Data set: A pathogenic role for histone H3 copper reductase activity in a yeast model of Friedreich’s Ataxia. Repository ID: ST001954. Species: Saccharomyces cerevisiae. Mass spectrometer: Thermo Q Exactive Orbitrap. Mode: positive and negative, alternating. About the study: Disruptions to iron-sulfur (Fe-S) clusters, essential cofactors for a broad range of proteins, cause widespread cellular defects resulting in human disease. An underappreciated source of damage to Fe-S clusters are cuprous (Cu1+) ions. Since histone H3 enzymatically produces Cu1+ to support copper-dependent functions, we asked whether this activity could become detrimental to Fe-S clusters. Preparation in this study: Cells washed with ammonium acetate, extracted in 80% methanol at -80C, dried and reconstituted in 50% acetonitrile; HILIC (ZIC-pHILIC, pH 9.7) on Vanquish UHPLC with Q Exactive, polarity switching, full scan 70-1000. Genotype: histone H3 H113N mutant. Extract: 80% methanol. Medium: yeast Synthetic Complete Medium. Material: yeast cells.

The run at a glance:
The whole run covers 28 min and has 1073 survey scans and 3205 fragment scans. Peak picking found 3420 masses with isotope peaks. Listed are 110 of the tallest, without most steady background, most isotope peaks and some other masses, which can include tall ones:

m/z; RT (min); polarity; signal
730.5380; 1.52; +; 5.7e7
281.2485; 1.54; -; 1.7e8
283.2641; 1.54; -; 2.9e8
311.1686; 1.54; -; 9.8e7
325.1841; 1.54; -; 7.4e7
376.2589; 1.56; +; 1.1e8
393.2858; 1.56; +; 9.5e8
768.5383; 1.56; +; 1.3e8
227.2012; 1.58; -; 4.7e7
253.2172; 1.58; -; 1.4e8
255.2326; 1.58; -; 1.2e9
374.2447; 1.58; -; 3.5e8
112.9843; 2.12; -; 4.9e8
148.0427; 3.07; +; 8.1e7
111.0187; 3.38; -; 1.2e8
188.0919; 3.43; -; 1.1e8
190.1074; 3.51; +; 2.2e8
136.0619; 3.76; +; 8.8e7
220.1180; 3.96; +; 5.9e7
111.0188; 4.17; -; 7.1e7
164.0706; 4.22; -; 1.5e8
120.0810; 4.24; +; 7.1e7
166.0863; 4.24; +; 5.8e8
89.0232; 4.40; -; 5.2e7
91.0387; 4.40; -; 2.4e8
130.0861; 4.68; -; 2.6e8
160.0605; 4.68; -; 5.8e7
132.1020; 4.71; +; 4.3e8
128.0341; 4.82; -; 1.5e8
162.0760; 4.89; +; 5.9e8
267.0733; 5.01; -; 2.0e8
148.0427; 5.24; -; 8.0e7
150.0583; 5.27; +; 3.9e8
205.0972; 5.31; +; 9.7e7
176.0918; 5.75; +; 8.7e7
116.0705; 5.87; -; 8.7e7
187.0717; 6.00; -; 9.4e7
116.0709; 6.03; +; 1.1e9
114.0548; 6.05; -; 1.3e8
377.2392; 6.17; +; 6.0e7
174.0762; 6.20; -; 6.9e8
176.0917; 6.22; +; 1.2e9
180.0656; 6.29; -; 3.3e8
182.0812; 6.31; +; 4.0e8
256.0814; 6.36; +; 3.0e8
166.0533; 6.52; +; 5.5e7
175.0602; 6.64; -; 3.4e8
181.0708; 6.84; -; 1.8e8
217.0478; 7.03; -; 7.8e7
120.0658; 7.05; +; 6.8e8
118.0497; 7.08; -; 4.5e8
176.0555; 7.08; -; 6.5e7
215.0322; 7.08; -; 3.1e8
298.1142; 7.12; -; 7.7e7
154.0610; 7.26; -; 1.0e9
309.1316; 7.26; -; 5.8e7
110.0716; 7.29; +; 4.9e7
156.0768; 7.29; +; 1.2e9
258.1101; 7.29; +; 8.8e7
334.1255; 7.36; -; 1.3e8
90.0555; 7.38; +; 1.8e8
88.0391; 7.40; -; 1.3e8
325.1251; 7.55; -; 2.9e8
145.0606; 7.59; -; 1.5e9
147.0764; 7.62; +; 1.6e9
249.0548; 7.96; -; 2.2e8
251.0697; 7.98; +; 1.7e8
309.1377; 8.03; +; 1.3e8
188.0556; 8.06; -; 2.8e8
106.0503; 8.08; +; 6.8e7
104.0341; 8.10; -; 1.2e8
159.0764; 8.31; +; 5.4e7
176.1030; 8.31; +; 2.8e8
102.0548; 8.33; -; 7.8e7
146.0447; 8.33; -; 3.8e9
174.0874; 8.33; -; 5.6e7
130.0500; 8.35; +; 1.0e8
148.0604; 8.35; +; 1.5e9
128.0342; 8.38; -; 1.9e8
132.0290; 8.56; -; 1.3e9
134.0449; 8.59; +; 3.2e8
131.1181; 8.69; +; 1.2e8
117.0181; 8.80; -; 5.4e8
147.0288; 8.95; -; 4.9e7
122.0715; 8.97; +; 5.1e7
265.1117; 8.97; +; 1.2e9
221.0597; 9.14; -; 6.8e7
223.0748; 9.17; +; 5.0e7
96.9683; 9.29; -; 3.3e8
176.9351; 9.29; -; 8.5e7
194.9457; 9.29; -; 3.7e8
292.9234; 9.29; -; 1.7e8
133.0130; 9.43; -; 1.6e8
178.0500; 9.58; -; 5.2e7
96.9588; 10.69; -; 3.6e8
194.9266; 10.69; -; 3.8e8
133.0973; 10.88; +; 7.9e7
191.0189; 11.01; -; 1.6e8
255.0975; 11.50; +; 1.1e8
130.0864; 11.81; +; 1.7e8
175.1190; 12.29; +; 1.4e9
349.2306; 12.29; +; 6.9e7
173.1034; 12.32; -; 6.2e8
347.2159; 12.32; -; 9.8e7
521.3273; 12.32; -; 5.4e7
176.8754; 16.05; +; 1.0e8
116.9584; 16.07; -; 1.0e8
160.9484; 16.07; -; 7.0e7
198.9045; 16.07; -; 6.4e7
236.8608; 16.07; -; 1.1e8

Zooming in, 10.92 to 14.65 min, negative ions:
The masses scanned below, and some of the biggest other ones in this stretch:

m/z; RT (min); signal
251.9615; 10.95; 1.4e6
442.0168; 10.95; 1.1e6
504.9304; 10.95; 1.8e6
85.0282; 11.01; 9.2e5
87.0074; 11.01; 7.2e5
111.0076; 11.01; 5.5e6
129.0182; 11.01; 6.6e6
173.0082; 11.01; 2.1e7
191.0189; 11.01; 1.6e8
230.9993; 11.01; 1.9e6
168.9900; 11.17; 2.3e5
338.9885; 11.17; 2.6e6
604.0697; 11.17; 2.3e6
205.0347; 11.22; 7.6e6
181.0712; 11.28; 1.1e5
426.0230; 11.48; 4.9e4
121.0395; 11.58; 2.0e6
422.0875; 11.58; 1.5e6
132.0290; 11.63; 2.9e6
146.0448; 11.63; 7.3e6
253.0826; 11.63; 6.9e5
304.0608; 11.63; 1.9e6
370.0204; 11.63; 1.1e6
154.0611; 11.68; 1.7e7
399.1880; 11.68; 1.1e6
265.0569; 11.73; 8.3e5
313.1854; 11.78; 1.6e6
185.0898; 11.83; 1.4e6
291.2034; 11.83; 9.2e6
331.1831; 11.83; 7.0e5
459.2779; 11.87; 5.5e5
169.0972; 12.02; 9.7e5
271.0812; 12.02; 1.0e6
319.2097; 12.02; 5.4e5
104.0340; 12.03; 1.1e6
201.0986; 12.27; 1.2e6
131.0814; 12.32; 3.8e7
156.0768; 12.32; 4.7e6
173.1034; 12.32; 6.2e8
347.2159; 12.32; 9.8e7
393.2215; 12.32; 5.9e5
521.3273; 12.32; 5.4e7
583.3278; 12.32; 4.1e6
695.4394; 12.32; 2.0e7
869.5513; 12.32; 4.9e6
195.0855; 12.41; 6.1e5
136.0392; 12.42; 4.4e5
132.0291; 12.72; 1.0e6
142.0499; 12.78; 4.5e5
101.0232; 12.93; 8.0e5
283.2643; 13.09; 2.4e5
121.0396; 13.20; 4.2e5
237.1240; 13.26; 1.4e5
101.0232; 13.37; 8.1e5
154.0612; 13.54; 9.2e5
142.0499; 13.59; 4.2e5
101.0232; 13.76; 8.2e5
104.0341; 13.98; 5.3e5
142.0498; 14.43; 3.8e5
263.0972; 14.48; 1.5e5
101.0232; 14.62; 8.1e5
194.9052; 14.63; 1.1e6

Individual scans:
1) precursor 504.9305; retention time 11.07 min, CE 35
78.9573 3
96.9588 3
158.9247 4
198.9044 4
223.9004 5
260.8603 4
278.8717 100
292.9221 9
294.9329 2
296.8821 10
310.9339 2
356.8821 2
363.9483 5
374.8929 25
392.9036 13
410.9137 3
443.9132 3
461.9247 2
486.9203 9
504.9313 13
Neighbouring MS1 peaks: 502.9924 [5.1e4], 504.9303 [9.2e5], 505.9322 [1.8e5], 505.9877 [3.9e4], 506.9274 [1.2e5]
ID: Reads as inorganic or metal-containing ion.

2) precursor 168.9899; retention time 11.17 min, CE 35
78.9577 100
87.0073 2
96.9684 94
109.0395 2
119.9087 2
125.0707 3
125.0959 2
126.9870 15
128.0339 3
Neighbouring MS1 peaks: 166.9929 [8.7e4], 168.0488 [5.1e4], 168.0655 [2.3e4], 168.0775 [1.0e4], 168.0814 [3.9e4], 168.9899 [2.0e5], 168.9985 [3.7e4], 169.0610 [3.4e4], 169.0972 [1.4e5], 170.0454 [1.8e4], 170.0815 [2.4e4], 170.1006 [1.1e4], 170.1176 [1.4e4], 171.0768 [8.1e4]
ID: Composition C3H6O6P-; not identified further. The spectrum may be mixed.

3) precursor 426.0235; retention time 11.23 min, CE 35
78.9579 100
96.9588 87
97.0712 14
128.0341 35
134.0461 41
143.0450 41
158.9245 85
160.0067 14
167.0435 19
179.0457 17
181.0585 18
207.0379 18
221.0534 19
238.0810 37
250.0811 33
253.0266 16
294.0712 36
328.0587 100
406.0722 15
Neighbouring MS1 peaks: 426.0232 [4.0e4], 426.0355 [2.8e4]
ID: Tentative composition C10H14N5O10P2-.

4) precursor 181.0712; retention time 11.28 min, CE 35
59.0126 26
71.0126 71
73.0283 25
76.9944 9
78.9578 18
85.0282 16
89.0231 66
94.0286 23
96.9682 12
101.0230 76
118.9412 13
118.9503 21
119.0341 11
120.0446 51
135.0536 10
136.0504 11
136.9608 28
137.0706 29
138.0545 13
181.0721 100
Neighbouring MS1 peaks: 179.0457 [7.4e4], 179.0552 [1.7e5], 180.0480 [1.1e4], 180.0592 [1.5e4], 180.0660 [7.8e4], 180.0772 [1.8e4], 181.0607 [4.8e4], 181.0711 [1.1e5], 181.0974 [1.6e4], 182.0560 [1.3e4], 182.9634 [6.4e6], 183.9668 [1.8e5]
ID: Tentative composition C6H13O6-. The call may need more than this one scan.

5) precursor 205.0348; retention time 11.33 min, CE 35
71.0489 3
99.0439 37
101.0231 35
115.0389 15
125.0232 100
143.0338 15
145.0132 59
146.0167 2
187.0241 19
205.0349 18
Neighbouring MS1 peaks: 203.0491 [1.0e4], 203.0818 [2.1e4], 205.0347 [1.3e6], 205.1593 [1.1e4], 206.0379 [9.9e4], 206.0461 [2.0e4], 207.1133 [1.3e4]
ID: Precursor loses H2O to 187.0241, C2H4O2 to 145.0132. Tentative composition C7H9O7-. The call may need more than this one scan.

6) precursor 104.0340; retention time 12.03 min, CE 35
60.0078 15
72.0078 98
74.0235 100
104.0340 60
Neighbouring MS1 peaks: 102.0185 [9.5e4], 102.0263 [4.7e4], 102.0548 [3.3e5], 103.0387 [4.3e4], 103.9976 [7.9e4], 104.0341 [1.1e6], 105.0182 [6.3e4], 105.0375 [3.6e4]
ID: Precursor loses CH2O to 74.0235, CH4O to 72.0078.

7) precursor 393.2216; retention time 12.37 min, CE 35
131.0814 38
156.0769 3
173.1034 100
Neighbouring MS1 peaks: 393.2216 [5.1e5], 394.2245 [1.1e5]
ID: Tentative composition C13H29N8O6-. This ion alone may not settle the call.

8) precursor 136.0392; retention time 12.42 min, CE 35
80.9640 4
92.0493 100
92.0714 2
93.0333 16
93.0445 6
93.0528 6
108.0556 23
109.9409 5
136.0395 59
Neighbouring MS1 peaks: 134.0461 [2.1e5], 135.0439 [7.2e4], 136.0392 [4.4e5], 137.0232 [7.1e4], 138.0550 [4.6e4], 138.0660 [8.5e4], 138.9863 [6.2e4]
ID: Precursor loses HNCO to 93.0333, CO2 to 92.0493.

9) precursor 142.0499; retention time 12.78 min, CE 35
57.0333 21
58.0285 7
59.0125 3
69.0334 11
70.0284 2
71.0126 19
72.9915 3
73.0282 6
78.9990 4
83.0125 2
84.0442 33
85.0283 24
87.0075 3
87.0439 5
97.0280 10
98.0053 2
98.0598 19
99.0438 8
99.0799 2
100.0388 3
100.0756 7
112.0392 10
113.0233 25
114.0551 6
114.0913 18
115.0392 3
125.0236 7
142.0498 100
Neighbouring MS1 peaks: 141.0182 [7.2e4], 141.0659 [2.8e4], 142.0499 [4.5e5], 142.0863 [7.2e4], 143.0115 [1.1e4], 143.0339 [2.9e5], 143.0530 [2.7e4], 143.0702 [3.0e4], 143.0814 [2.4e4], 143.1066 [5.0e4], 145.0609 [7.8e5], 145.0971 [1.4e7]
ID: Precursor loses CH2O to 112.0392, HNCO to 99.0438, CO2 to 98.0598, CH3NO to 97.0280.

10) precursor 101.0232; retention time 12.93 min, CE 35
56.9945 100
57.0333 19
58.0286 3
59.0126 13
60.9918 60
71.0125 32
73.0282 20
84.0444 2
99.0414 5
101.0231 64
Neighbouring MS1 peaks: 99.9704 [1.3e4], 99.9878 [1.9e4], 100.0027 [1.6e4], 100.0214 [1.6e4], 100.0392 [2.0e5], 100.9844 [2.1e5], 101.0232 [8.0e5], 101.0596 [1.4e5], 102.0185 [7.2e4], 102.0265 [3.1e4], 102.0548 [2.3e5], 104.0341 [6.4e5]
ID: Precursor loses CO to 73.0282, CH2O to 71.0125, C2H2O to 59.0126, CO2 to 57.0333.

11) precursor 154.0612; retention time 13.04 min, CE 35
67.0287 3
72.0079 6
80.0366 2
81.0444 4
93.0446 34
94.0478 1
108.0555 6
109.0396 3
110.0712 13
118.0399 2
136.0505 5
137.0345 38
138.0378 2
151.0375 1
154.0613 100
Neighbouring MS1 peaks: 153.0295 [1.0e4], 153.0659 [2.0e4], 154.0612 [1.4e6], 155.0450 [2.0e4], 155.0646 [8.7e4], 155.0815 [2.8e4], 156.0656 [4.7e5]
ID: Precursor loses NH3 to 137.0345, H2O to 136.0505, CO2 to 110.0712, CH2O2 to 108.0555. Composition C6H8N3O2-; not identified further. A better scan would help confirm this.

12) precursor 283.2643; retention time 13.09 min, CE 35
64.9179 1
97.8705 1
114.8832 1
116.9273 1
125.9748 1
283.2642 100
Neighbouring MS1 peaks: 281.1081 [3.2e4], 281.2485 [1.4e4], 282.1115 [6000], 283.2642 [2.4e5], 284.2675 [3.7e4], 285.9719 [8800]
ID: Composition C18H35O2-; not identified further.

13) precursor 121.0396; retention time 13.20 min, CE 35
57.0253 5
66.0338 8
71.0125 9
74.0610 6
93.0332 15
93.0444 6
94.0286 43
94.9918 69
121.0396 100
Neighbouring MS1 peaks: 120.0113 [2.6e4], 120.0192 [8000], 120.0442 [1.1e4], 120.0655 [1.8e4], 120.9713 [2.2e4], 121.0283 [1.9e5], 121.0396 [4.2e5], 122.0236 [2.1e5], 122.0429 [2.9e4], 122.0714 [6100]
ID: Precursor loses HCN to 94.0286.

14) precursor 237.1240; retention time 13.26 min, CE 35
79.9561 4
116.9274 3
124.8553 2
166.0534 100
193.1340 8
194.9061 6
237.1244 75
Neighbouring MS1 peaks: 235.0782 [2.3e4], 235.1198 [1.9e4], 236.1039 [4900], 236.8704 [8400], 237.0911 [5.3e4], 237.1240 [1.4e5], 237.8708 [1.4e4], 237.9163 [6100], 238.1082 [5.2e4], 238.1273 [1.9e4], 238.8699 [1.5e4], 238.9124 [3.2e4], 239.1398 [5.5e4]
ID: Formula candidates: C12H17N2O3-, score 0.79. If right, neutral C12H18N2O3, [M-H]-.

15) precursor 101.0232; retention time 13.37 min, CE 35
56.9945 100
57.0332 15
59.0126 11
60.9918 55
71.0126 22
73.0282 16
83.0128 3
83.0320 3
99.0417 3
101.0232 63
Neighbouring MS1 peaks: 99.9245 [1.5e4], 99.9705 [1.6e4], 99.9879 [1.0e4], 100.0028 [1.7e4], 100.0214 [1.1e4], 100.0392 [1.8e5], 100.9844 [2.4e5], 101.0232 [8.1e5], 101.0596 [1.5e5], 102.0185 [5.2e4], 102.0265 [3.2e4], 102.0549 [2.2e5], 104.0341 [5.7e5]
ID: Precursor loses CO to 73.0282, CH2O to 71.0126, C2H2O to 59.0126, CO2 to 57.0332.

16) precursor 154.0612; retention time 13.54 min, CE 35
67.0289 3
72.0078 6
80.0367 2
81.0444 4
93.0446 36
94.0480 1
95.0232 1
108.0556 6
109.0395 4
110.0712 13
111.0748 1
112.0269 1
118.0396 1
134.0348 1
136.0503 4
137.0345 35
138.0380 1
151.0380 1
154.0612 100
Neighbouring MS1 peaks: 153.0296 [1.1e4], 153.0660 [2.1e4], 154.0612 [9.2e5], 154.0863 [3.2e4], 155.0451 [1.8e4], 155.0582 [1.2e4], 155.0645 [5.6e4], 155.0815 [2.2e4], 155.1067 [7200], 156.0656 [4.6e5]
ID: Precursor loses NH3 to 137.0345, H2O to 136.0503, CO2 to 110.0712, CH2O2 to 108.0556.

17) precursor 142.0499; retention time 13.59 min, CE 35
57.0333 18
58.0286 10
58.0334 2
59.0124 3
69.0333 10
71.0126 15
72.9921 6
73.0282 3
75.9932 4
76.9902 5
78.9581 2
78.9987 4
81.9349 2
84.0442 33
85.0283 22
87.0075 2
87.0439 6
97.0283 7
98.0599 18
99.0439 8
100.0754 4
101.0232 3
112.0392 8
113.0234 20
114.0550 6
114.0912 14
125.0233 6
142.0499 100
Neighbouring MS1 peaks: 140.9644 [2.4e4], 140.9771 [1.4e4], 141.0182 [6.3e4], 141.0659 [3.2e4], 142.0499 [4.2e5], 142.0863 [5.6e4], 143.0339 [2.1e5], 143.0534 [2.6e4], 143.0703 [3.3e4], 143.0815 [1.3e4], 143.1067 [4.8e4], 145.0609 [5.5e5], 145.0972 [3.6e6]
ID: Precursor loses CH2O to 112.0392, HNCO to 99.0439, CO2 to 98.0599, CH3NO to 97.0283.

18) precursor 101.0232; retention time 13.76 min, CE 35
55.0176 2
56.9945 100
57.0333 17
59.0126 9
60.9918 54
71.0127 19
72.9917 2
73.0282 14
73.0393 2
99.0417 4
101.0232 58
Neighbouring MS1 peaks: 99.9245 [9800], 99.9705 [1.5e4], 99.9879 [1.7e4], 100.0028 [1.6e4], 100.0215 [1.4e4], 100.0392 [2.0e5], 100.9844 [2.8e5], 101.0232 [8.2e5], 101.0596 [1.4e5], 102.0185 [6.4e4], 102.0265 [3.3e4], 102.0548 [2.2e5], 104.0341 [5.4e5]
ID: Precursor loses CO to 73.0282, CH2O to 71.0127, CO2 to 57.0333.

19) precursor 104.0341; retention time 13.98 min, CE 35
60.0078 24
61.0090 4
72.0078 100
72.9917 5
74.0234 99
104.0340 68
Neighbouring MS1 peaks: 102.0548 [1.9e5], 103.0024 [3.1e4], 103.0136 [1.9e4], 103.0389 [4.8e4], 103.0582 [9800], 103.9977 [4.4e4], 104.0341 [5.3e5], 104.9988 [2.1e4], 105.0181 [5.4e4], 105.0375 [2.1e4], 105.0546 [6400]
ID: Precursor loses CH2O to 74.0234, CH4O to 72.0078.

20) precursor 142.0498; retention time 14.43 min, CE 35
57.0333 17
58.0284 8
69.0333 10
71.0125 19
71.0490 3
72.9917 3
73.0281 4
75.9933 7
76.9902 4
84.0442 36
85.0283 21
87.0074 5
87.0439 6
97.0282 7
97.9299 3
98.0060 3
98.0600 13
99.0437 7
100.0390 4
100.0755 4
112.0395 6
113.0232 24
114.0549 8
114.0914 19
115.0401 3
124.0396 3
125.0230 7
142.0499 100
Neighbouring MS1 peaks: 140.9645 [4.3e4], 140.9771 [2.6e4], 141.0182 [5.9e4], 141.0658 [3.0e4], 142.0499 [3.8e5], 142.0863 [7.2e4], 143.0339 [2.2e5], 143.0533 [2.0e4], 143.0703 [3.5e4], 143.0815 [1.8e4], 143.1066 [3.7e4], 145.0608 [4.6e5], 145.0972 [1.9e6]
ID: Precursor loses CO to 114.0549, HNCO to 99.0437, CO2 to 98.0600, CH3NO to 97.0282. Fragments with one fitting formula: 115.0401 C5H7O3-.

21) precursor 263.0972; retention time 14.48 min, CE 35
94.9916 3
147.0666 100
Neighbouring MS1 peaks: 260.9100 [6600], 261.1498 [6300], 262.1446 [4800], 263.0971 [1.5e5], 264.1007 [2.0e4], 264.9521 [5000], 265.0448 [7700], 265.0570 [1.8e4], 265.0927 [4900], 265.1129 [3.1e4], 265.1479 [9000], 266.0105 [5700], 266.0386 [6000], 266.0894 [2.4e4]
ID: Formula candidates: C11H19O5S-, score 0.12.

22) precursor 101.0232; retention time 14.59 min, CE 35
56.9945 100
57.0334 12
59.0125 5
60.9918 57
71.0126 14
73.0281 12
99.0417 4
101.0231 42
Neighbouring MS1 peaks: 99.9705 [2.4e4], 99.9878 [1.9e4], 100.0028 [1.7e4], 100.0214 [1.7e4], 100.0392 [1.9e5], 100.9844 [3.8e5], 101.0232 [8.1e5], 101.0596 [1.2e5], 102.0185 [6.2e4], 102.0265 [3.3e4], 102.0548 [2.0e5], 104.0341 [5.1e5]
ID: Precursor loses CO to 73.0281, CH2O to 71.0126, CO2 to 57.0334.

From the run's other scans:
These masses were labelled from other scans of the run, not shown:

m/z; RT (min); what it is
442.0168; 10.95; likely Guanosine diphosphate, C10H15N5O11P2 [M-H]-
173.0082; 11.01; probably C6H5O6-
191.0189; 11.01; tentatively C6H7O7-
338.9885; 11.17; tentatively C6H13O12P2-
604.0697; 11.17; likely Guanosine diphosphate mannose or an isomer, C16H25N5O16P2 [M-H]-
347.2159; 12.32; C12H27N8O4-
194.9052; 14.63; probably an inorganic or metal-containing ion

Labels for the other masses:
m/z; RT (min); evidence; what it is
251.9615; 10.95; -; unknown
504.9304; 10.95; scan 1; probably an inorganic or metal-containing ion
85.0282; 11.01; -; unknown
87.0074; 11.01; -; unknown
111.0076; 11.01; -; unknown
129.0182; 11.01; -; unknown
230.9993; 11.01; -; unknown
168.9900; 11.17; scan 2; probably C3H6O6P- (the spectrum may be mixed)
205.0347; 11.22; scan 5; tentatively C7H9O7-
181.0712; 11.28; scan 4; tentatively C6H13O6-
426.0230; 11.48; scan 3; tentatively C10H14N5O10P2-
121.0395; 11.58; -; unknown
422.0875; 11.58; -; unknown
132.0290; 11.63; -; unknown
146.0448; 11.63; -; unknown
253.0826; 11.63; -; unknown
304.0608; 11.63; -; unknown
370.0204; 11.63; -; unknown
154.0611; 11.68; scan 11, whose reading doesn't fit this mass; unknown
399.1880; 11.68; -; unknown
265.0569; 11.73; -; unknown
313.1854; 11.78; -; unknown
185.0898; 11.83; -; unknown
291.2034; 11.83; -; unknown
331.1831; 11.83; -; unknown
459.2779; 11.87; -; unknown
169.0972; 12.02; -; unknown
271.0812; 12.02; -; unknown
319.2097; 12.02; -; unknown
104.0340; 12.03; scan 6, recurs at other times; unknown (perhaps background, or a peak's tail)
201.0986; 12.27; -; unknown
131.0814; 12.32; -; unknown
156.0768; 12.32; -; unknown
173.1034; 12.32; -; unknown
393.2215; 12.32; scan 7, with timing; probably [M+HCOO]- of the molecule that gives 347.2159 (C12H28N8O4)
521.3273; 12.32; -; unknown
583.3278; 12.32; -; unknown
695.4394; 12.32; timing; probably [2M-H]- of the molecule that gives 347.2159 (C12H28N8O4)
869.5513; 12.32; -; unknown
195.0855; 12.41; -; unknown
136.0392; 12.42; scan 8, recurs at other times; unknown (perhaps background, or a peak's tail)
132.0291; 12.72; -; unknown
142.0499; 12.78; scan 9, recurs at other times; unknown (perhaps background, or a peak's tail)
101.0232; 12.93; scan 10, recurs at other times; unknown (perhaps background, or a peak's tail)
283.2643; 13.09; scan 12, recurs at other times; probably C18H35O2- (perhaps background, or a peak's tail)
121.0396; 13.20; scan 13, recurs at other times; unknown (perhaps background, or a peak's tail)
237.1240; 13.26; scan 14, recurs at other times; unknown (perhaps background, or a peak's tail)
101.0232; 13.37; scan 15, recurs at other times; unknown (perhaps background, or a peak's tail)
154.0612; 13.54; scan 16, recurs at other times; unknown (perhaps background, or a peak's tail)
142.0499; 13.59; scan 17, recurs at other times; unknown (perhaps background, or a peak's tail)
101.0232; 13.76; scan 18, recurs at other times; unknown (perhaps background, or a peak's tail)
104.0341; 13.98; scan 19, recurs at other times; unknown (perhaps background, or a peak's tail)
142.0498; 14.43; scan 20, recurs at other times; unknown (perhaps background, or a peak's tail)
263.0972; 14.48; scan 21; unknown
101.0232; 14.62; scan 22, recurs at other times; unknown (perhaps background, or a peak's tail)

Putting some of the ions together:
- At 12.32 min, 3 masses probably come from one molecule, C12H28N8O4: 347.2159 [M-H]-, 393.2215 [M+HCOO]- and 695.4394 [2M-H]-.